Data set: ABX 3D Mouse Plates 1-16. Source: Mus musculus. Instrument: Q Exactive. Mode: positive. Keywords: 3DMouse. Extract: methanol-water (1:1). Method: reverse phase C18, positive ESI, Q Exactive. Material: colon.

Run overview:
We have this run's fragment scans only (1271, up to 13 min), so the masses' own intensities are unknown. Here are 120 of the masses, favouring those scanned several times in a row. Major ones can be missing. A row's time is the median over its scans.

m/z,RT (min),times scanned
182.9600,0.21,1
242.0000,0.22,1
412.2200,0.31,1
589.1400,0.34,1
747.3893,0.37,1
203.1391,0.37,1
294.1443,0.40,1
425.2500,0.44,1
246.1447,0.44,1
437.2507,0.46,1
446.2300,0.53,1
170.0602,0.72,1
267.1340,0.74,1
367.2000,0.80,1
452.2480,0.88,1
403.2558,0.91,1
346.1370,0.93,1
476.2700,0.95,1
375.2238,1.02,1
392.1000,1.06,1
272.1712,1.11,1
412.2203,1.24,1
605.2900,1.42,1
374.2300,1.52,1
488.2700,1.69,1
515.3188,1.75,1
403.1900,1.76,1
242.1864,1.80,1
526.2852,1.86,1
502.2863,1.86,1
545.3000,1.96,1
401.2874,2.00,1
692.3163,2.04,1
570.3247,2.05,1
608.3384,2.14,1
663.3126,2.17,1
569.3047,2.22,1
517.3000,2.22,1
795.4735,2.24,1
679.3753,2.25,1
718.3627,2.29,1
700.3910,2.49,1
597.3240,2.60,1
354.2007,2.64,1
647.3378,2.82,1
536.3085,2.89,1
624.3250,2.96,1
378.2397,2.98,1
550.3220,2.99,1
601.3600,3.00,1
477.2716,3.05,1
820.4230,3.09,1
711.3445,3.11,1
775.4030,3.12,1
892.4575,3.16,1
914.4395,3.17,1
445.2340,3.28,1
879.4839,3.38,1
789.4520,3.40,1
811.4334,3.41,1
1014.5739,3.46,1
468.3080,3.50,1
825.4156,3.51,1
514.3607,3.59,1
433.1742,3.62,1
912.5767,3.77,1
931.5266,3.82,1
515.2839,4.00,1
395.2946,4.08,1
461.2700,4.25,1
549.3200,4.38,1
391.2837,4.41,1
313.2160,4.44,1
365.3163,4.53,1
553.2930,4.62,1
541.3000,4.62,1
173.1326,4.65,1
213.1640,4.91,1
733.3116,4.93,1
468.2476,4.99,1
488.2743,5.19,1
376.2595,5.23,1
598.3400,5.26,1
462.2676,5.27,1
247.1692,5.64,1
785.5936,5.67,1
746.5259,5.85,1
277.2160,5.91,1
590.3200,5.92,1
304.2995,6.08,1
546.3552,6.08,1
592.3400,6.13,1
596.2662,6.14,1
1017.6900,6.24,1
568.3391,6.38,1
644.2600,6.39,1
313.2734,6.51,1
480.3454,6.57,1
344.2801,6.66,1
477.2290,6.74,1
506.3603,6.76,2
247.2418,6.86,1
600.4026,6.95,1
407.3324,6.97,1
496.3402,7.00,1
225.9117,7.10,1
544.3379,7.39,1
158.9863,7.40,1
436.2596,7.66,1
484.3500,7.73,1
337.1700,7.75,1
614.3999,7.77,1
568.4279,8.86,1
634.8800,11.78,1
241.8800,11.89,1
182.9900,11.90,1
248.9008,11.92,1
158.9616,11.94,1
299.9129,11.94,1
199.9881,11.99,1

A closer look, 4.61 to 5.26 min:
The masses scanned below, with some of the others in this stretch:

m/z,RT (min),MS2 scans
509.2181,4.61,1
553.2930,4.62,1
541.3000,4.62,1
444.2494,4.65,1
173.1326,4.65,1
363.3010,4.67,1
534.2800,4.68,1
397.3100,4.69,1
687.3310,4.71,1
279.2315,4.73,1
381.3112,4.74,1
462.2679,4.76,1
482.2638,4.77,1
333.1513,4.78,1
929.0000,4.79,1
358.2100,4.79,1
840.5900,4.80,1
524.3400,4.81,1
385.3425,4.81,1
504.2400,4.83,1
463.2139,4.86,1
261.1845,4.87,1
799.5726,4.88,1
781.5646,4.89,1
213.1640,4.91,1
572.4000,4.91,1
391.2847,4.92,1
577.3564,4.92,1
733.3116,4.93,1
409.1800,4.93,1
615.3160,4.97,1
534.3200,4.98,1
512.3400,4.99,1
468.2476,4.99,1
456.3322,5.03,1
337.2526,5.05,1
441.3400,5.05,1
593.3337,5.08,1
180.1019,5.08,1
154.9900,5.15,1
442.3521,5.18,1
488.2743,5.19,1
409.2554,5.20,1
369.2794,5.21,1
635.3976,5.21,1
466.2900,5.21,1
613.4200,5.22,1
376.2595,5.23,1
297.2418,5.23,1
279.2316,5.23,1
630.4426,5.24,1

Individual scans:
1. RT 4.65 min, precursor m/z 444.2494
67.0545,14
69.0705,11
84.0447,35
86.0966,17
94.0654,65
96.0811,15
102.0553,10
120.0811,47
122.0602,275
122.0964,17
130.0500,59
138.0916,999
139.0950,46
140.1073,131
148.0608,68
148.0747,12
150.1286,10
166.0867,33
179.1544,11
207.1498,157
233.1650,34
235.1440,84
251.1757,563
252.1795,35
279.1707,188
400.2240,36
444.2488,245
Ion formula probably C24H34N3O5+. This ion alone may not settle the call. Confidence 0.59.
Peaks: 94.0654: C6H8N+; 120.0811: C8H10N+; 122.0602: C7H8NO+; 130.0500: C5H8NO3+; 138.0916: C8H12NO+; 140.1073: C8H14NO+; 148.0608: C5H10NO4+; 207.1498: C12H19N2O+; 235.1440: C13H19N2O2+; 251.1757: C14H23N2O2+; 279.1707: C15H23N2O3+; 444.2488: C24H34N3O5+ (precursor)

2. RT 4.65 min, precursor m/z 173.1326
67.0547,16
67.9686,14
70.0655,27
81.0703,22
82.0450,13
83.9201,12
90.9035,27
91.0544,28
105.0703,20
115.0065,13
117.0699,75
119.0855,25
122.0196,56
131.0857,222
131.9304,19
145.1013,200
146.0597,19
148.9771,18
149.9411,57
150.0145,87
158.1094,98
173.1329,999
Losses from the precursor: C2H4 to 145.1013, C3H6 to 131.0857, C4H8 to 117.0699. By mass alone: 145.1013 C11H13+, 131.0857 C10H11+, 119.0855 C9H11+, 117.0699 C9H9+, 105.0703 C8H9+, 91.0544 C7H7+, 81.0703 C6H9+, 67.0547 C5H7+.

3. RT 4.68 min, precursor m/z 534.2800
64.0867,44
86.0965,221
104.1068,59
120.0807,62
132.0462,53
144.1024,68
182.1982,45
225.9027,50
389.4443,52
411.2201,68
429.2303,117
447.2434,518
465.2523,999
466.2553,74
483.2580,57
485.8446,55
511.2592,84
By mass alone: 144.1024 C7H14NO2+, 120.0807 C8H10N+, 104.1068 C5H14NO+, 86.0965 C5H12N+. Often a marker: 86.0965 (leucine or isoleucine immonium); isomers are possible.

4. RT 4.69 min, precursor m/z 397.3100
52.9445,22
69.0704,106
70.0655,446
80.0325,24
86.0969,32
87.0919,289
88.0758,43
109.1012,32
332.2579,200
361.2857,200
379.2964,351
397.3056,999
By mass alone: 109.1012 C8H13+, 88.0758 C4H10NO+, 87.0919 C4H11N2+, 86.0969 C5H12N+, 70.0655 C4H8N+, 69.0704 C5H9+. Often a marker: 70.0655 (proline immonium); isomers are possible.

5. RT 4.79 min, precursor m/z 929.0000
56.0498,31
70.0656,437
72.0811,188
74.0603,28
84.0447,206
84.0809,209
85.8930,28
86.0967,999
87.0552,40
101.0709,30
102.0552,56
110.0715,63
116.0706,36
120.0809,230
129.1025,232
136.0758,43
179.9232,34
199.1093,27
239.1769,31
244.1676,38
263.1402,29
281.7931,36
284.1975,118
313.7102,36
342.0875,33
By mass alone: 129.1025 C6H13N2O+, 120.0809 C8H10N+, 110.0715 C5H8N3+, 102.0552 C4H8NO2+, 86.0967 C5H12N+, 84.0809 C5H10N+, 84.0447 C4H6NO+, 72.0811 C4H10N+, 70.0656 C4H8N+. Often a marker: 120.0809 (phenylalanine immonium), 86.0967 (leucine or isoleucine immonium), 84.0809 (lysine or pipecolate immonium); isomers are possible.

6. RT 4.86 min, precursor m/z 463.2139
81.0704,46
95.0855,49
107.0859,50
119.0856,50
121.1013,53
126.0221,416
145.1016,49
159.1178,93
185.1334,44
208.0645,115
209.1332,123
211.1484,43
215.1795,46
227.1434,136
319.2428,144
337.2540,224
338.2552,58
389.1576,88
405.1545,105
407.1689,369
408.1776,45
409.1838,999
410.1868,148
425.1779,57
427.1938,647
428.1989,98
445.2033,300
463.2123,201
Losses from the precursor: H2O to 445.2033, 2 H2O to 427.1938, 3 H2O to 409.1838. By mass alone: 159.1178 C12H15+, 121.1013 C9H13+, 119.0856 C9H11+, 107.0859 C8H11+.

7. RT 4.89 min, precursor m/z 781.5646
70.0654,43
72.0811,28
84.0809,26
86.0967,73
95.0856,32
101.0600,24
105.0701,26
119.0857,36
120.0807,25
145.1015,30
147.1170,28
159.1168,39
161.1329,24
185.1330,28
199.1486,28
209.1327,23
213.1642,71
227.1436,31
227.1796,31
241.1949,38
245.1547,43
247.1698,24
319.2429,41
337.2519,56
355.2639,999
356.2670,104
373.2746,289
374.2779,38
[2M+H]+ of C24H38O4; a weak lead is 12-Ketolithocholic acid, CC(CCC(=O)O)C1CCC2C3CCC4CC(O)CCC4(C)C3CC(=O)C12C or something close to it. This ion alone may not settle the call. Confidence 0.62.
Peaks: 213.1642: C16H21+; 245.1547: C16H21O2+; 319.2429: C24H31+; 337.2519: C24H33O+; 355.2639: C24H35O2+; 373.2746: C24H37O3+

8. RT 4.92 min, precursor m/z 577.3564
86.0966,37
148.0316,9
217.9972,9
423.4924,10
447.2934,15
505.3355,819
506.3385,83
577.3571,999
Ion formula probably C27H54NaO11+. A better scan would help confirm this. Confidence 0.73.
Structure candidates for C27H54O11 [M+Na]+, most likely first: CCCCCCCCOCCOCCOCCOCCOCCOCCOCCOCCOCCC(=O)O 0.32; other 0.68

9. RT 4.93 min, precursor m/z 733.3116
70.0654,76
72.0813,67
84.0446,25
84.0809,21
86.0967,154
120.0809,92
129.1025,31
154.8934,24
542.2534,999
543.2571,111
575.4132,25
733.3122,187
Formula candidates: C43H45N2O9+, score 0.10. By mass alone: 120.0809 C8H10N+, 86.0967 C5H12N+, 72.0813 C4H10N+, 70.0654 C4H8N+. Often a marker: 86.0967 (leucine or isoleucine immonium); isomers are possible.

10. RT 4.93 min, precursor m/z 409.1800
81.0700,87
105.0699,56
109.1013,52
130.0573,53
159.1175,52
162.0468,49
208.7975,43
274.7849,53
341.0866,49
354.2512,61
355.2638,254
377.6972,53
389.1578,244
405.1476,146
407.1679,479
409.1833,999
By mass alone: 159.1175 C12H15+, 109.1013 C8H13+, 105.0699 C8H9+, 81.0700 C6H9+.

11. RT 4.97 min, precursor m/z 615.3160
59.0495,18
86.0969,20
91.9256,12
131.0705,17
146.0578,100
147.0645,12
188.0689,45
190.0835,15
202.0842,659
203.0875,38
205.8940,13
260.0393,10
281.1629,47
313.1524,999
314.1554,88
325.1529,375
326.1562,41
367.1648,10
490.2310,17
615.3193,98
Likely Urobilinogen, CCC1=C(C)C(Cc2[nH]c(Cc3[nH]c(CC4NC(=O)C(C)=C4CC)c(C)c3CCC(=O)O)c(CCC(=O)O)c2C)NC1=O (C33H44N4O6, [M+Na]+). Confidence 0.73. Likely class: Tetrapyrroles and derivatives.
Structure candidates for C33H44N4O6 [M+Na]+, most likely first: Urobilinogen, CCC1=C(C)C(Cc2[nH]c(Cc3[nH]c(CC4NC(=O)C(C)=C4CC)c(C)c3CCC(=O)O)c(CCC(=O)O)c2C)NC1=O 0.73; CCC1=C(C)C(Cc2[nH]c(Cc3[nH]c(CC4NC(=O)C(CC)=C4C)c(C)c3CCC(=O)O)c(CCC(=O)O)c2C)NC1=O 0.08; other 0.19
Peaks: 146.0578: C7H9NNaO+; 188.0689: C9H11NNaO2+; 202.0842: C10H13NNaO2+; 281.1629: C16H22N2NaO+; 615.3193: C33H44N4NaO6+ (precursor)

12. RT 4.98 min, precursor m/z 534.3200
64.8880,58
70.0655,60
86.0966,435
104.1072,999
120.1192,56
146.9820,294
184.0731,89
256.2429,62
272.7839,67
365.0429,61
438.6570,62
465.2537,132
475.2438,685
Tentatively the lipid LPC 16:0;O (C24H50NO8P, [M+Na]+). Confidence 0.95.
Peaks: 70.0655: C4H8N+; 86.0966: C5H12N+; 104.1072: C5H14NO+; 146.9820: C2H5NaO4P+; 475.2438: C21H41NaO8P+ (loss of C3H9N)

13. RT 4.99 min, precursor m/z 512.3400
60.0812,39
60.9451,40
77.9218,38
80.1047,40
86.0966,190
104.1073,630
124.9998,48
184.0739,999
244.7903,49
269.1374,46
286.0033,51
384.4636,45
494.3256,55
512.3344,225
Comes out with scan 12, and the two masses fit one molecule, C24H50NO8P, as [M+Na]+ there and [M+H]+ here. From this scan alone: By mass alone: 104.1073 C5H14NO+, 86.0966 C5H12N+. Often a marker: 104.1073 (choline); isomers are possible.

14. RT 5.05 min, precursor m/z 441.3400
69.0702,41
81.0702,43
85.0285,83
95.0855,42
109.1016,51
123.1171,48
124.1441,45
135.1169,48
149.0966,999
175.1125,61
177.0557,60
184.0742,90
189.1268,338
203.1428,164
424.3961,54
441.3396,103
Ion formula probably C25H46NO5+. The selected precursor is its M+1 isotope peak. Confidence 0.61.

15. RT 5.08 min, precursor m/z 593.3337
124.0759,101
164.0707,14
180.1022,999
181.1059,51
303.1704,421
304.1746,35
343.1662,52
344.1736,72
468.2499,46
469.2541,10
Likely Urobilinogen, CCC1=C(C)C(Cc2[nH]c(Cc3[nH]c(CC4NC(=O)C(C)=C4CC)c(C)c3CCC(=O)O)c(CCC(=O)O)c2C)NC1=O (C33H44N4O6, [M+H]+). Confidence 0.70. Likely class: Tetrapyrroles and derivatives.
Structure candidates for C33H44N4O6 [M+H]+, most likely first: Urobilinogen, CCC1=C(C)C(Cc2[nH]c(Cc3[nH]c(CC4NC(=O)C(C)=C4CC)c(C)c3CCC(=O)O)c(CCC(=O)O)c2C)NC1=O 0.70; CCC1=C(C)C(Cc2[nH]c(Cc3[nH]c(CC4NC(=O)C(CC)=C4C)c(C)c3CCC(=O)O)c(CCC(=O)O)c2C)NC1=O 0.06; other 0.24
Peaks: 124.0759: C7H10NO+; 180.1022: C10H14NO2+; 303.1704: C17H23N2O3+; 343.1662: C19H23N2O4+; 468.2499: C26H34N3O5+

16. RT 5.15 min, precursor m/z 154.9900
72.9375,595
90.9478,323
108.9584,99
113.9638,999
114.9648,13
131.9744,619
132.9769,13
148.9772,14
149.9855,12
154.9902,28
Likely inorganic or metal-containing ion. Confidence 0.80.

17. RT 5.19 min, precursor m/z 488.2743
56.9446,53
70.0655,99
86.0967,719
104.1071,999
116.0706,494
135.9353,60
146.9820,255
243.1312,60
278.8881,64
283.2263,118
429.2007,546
Likely formula C26H37N3O6 ([M+H]+, ion C26H38N3O6+). A better scan would help confirm this. Confidence 0.71.
Peaks: 70.0655: C4H8N+; 86.0967: C5H12N+; 104.1071: C5H14NO+; 116.0706: C5H10NO2+; 283.2263: C17H31O3+; 429.2007: C23H29N2O6+ (loss of C3H9N)

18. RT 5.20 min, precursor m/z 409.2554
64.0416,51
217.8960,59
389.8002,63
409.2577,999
Ion formula probably C21H38NaO6+. This ion alone may not settle the call.

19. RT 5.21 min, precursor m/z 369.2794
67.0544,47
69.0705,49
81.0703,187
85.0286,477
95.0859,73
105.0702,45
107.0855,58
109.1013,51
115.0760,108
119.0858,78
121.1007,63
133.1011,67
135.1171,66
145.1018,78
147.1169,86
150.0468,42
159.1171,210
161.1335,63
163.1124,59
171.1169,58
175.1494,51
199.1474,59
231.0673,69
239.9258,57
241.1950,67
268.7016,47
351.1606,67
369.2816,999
Likely formula C25H40O4 ([M+H-2H2O]+, ion C25H37O2+). Confidence 0.71.
Peaks: 67.0544: C5H7+; 69.0705: C5H9+; 81.0703: C6H9+; 85.0286: C4H5O2+; 95.0859: C7H11+; 105.0702: C8H9+; 107.0855: C8H11+; 109.1013: C8H13+; 115.0760: C6H11O2+; 119.0858: C9H11+; 121.1007: C9H13+; 133.1011: C10H13+; 135.1171: C10H15+; 145.1018: C11H13+; 147.1169: C11H15+; 159.1171: C12H15+; 161.1335: C12H17+; 163.1124: C11H15O+; 171.1169: C13H15+; 175.1494: C13H19+; 241.1950: C18H25+; 369.2816: C25H37O2+ (precursor)

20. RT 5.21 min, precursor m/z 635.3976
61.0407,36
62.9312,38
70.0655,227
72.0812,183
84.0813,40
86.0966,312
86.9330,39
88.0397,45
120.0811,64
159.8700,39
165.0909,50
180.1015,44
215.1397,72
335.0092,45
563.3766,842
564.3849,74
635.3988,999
By mass alone: 120.0811 C8H10N+, 88.0397 C3H6NO2+, 86.0966 C5H12N+, 72.0812 C4H10N+, 70.0655 C4H8N+. Often a marker: 86.0966 (leucine or isoleucine immonium), 70.0655 (proline immonium); isomers are possible.

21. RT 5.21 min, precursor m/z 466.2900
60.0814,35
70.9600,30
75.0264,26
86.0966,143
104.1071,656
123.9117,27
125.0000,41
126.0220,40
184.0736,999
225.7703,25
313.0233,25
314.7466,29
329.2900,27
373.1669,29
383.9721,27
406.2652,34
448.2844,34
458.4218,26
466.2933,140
Likely formula C22H44NO7P ([M+H]+, ion C22H45NO7P+). Confidence 0.91. Likely class: Glycerophospholipids.
Peaks: 86.0966: C5H12N+; 104.1071: C5H14NO+; 125.0000: C2H6O4P+; 184.0736: C5H15NO4P+; 466.2933: C22H45NO7P+ (precursor)

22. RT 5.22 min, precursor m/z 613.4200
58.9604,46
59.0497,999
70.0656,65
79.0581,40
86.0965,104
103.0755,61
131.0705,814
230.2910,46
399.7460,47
Formula candidates: C36H57N2O6+, score 0.15. By mass alone: 131.0705 C6H11O3+, 103.0755 C5H11O2+, 86.0965 C5H12N+, 70.0656 C4H8N+, 59.0497 C3H7O+.

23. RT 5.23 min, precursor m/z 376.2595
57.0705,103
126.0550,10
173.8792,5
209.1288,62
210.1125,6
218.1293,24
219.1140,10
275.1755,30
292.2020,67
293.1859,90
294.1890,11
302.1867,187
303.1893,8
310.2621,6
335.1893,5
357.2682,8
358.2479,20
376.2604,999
Likely CC(C)(C)C(=O)Nc1cc(NC(=O)C(C)(C)C)cc(NC(=O)C(C)(C)C)c1 (C21H33N3O3, [M+H]+). Confidence 0.76. Likely class: Benzene and substituted derivatives.
Structure candidates for C21H33N3O3 [M+H]+, most likely first: CC(C)(C)C(=O)Nc1cc(NC(=O)C(C)(C)C)cc(NC(=O)C(C)(C)C)c1 0.76; other 0.24
Peaks: 57.0705: C4H9+ (piece *C(C)(C)C); 126.0550: C6H8NO2+; 209.1288: C11H17N2O2+; 218.1293: C12H16N3O+; 219.1140: C12H15N2O2+; 275.1755: C16H23N2O2+ (piece *c1cc(NC(=O)C(C)(C)C)cc(NC(=O)C(C)(C)C)c1); 292.2020: C16H26N3O2+ (piece *Nc1cc(NC(=O)C(C)(C)C)cc(NC(=O)C(C)(C)C)c1); 293.1859: C16H25N2O3+ (loss of C5H9N); 302.1867: C17H24N3O2+ (loss of C4H10O); 358.2479: C21H32N3O2+ (loss of H2O); 376.2604: C21H34N3O3+ (precursor)

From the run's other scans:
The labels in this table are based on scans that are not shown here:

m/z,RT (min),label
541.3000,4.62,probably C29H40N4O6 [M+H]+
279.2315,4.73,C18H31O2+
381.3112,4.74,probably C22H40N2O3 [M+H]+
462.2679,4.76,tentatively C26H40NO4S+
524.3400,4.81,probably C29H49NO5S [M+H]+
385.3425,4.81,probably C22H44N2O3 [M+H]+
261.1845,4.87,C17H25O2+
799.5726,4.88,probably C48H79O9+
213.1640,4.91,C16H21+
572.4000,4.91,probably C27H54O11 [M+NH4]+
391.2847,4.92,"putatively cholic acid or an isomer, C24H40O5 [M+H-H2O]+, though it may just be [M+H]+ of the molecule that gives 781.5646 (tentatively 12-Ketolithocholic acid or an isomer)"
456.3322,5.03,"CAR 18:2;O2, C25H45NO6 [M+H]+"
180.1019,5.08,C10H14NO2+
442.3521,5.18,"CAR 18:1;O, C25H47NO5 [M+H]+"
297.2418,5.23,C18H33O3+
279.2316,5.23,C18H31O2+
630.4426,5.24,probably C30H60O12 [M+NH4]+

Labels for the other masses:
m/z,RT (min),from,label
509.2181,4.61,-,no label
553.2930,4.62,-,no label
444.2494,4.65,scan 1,tentatively C24H34N3O5+
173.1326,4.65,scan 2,no label
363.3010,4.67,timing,probably [M+H-H2O]+ of the molecule that gives 381.3112 (C22H40N2O3)
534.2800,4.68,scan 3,no label
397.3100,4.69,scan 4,no label
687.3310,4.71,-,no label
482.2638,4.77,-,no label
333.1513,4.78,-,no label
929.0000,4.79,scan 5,no label
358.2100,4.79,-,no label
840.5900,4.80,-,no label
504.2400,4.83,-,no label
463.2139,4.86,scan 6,no label
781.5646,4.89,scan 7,"tentatively 12-Ketolithocholic acid or an isomer, C24H38O4 [2M+H]+"
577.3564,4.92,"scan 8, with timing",probably [M+Na]+ of the molecule that gives 572.4000 (C27H54O11)
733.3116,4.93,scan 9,no label
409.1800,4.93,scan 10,no label
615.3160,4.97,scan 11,"likely Urobilinogen, C33H44N4O6 [M+Na]+"
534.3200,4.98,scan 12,"tentatively LPC 16:0;O, C24H50NO8P [M+Na]+"
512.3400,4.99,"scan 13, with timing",probably [M+H]+ of the molecule that gives 534.3200 (tentatively LPC 16:0;O)
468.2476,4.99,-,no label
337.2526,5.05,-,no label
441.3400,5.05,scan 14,perhaps an isotope peak of C25H46NO5+
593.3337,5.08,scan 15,"likely Urobilinogen, C33H44N4O6 [M+H]+"
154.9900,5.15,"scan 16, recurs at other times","probably an inorganic or metal-containing ion (perhaps background, or a peak's tail)"
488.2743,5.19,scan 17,probably C26H37N3O6 [M+H]+
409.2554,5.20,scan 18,tentatively C21H38NaO6+
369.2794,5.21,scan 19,probably C25H40O4 [M+H-2H2O]+
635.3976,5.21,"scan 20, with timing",probably [M+Na]+ of the molecule that gives 630.4426 (C30H60O12)
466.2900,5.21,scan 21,probably C22H44NO7P [M+H]+
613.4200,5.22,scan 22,no label
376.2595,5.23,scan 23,"likely CC(C)(C)C(=O)Nc1cc(NC(=O)C(C)(C)C)cc(NC(=O)C(C)(C)C)c1, C21H33N3O3 [M+H]+, usually a lab contaminant"

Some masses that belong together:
- At 4.74 min, 2 masses probably come from one molecule, C22H40N2O3: 381.3112 [M+H]+ and 363.3010 [M+H-H2O]+.
- At 4.91 min, 2 masses probably come from one molecule, C27H54O11: 572.4000 [M+NH4]+ and 577.3564 [M+Na]+.
- At 4.98 min, 2 masses probably come from one molecule, tentatively LPC 16:0;O (C24H50NO8P): 534.3200 [M+Na]+ and 512.3400 [M+H]+.
- At 5.24 min, 2 masses probably come from one molecule, C30H60O12: 630.4426 [M+NH4]+ and 635.3976 [M+Na]+.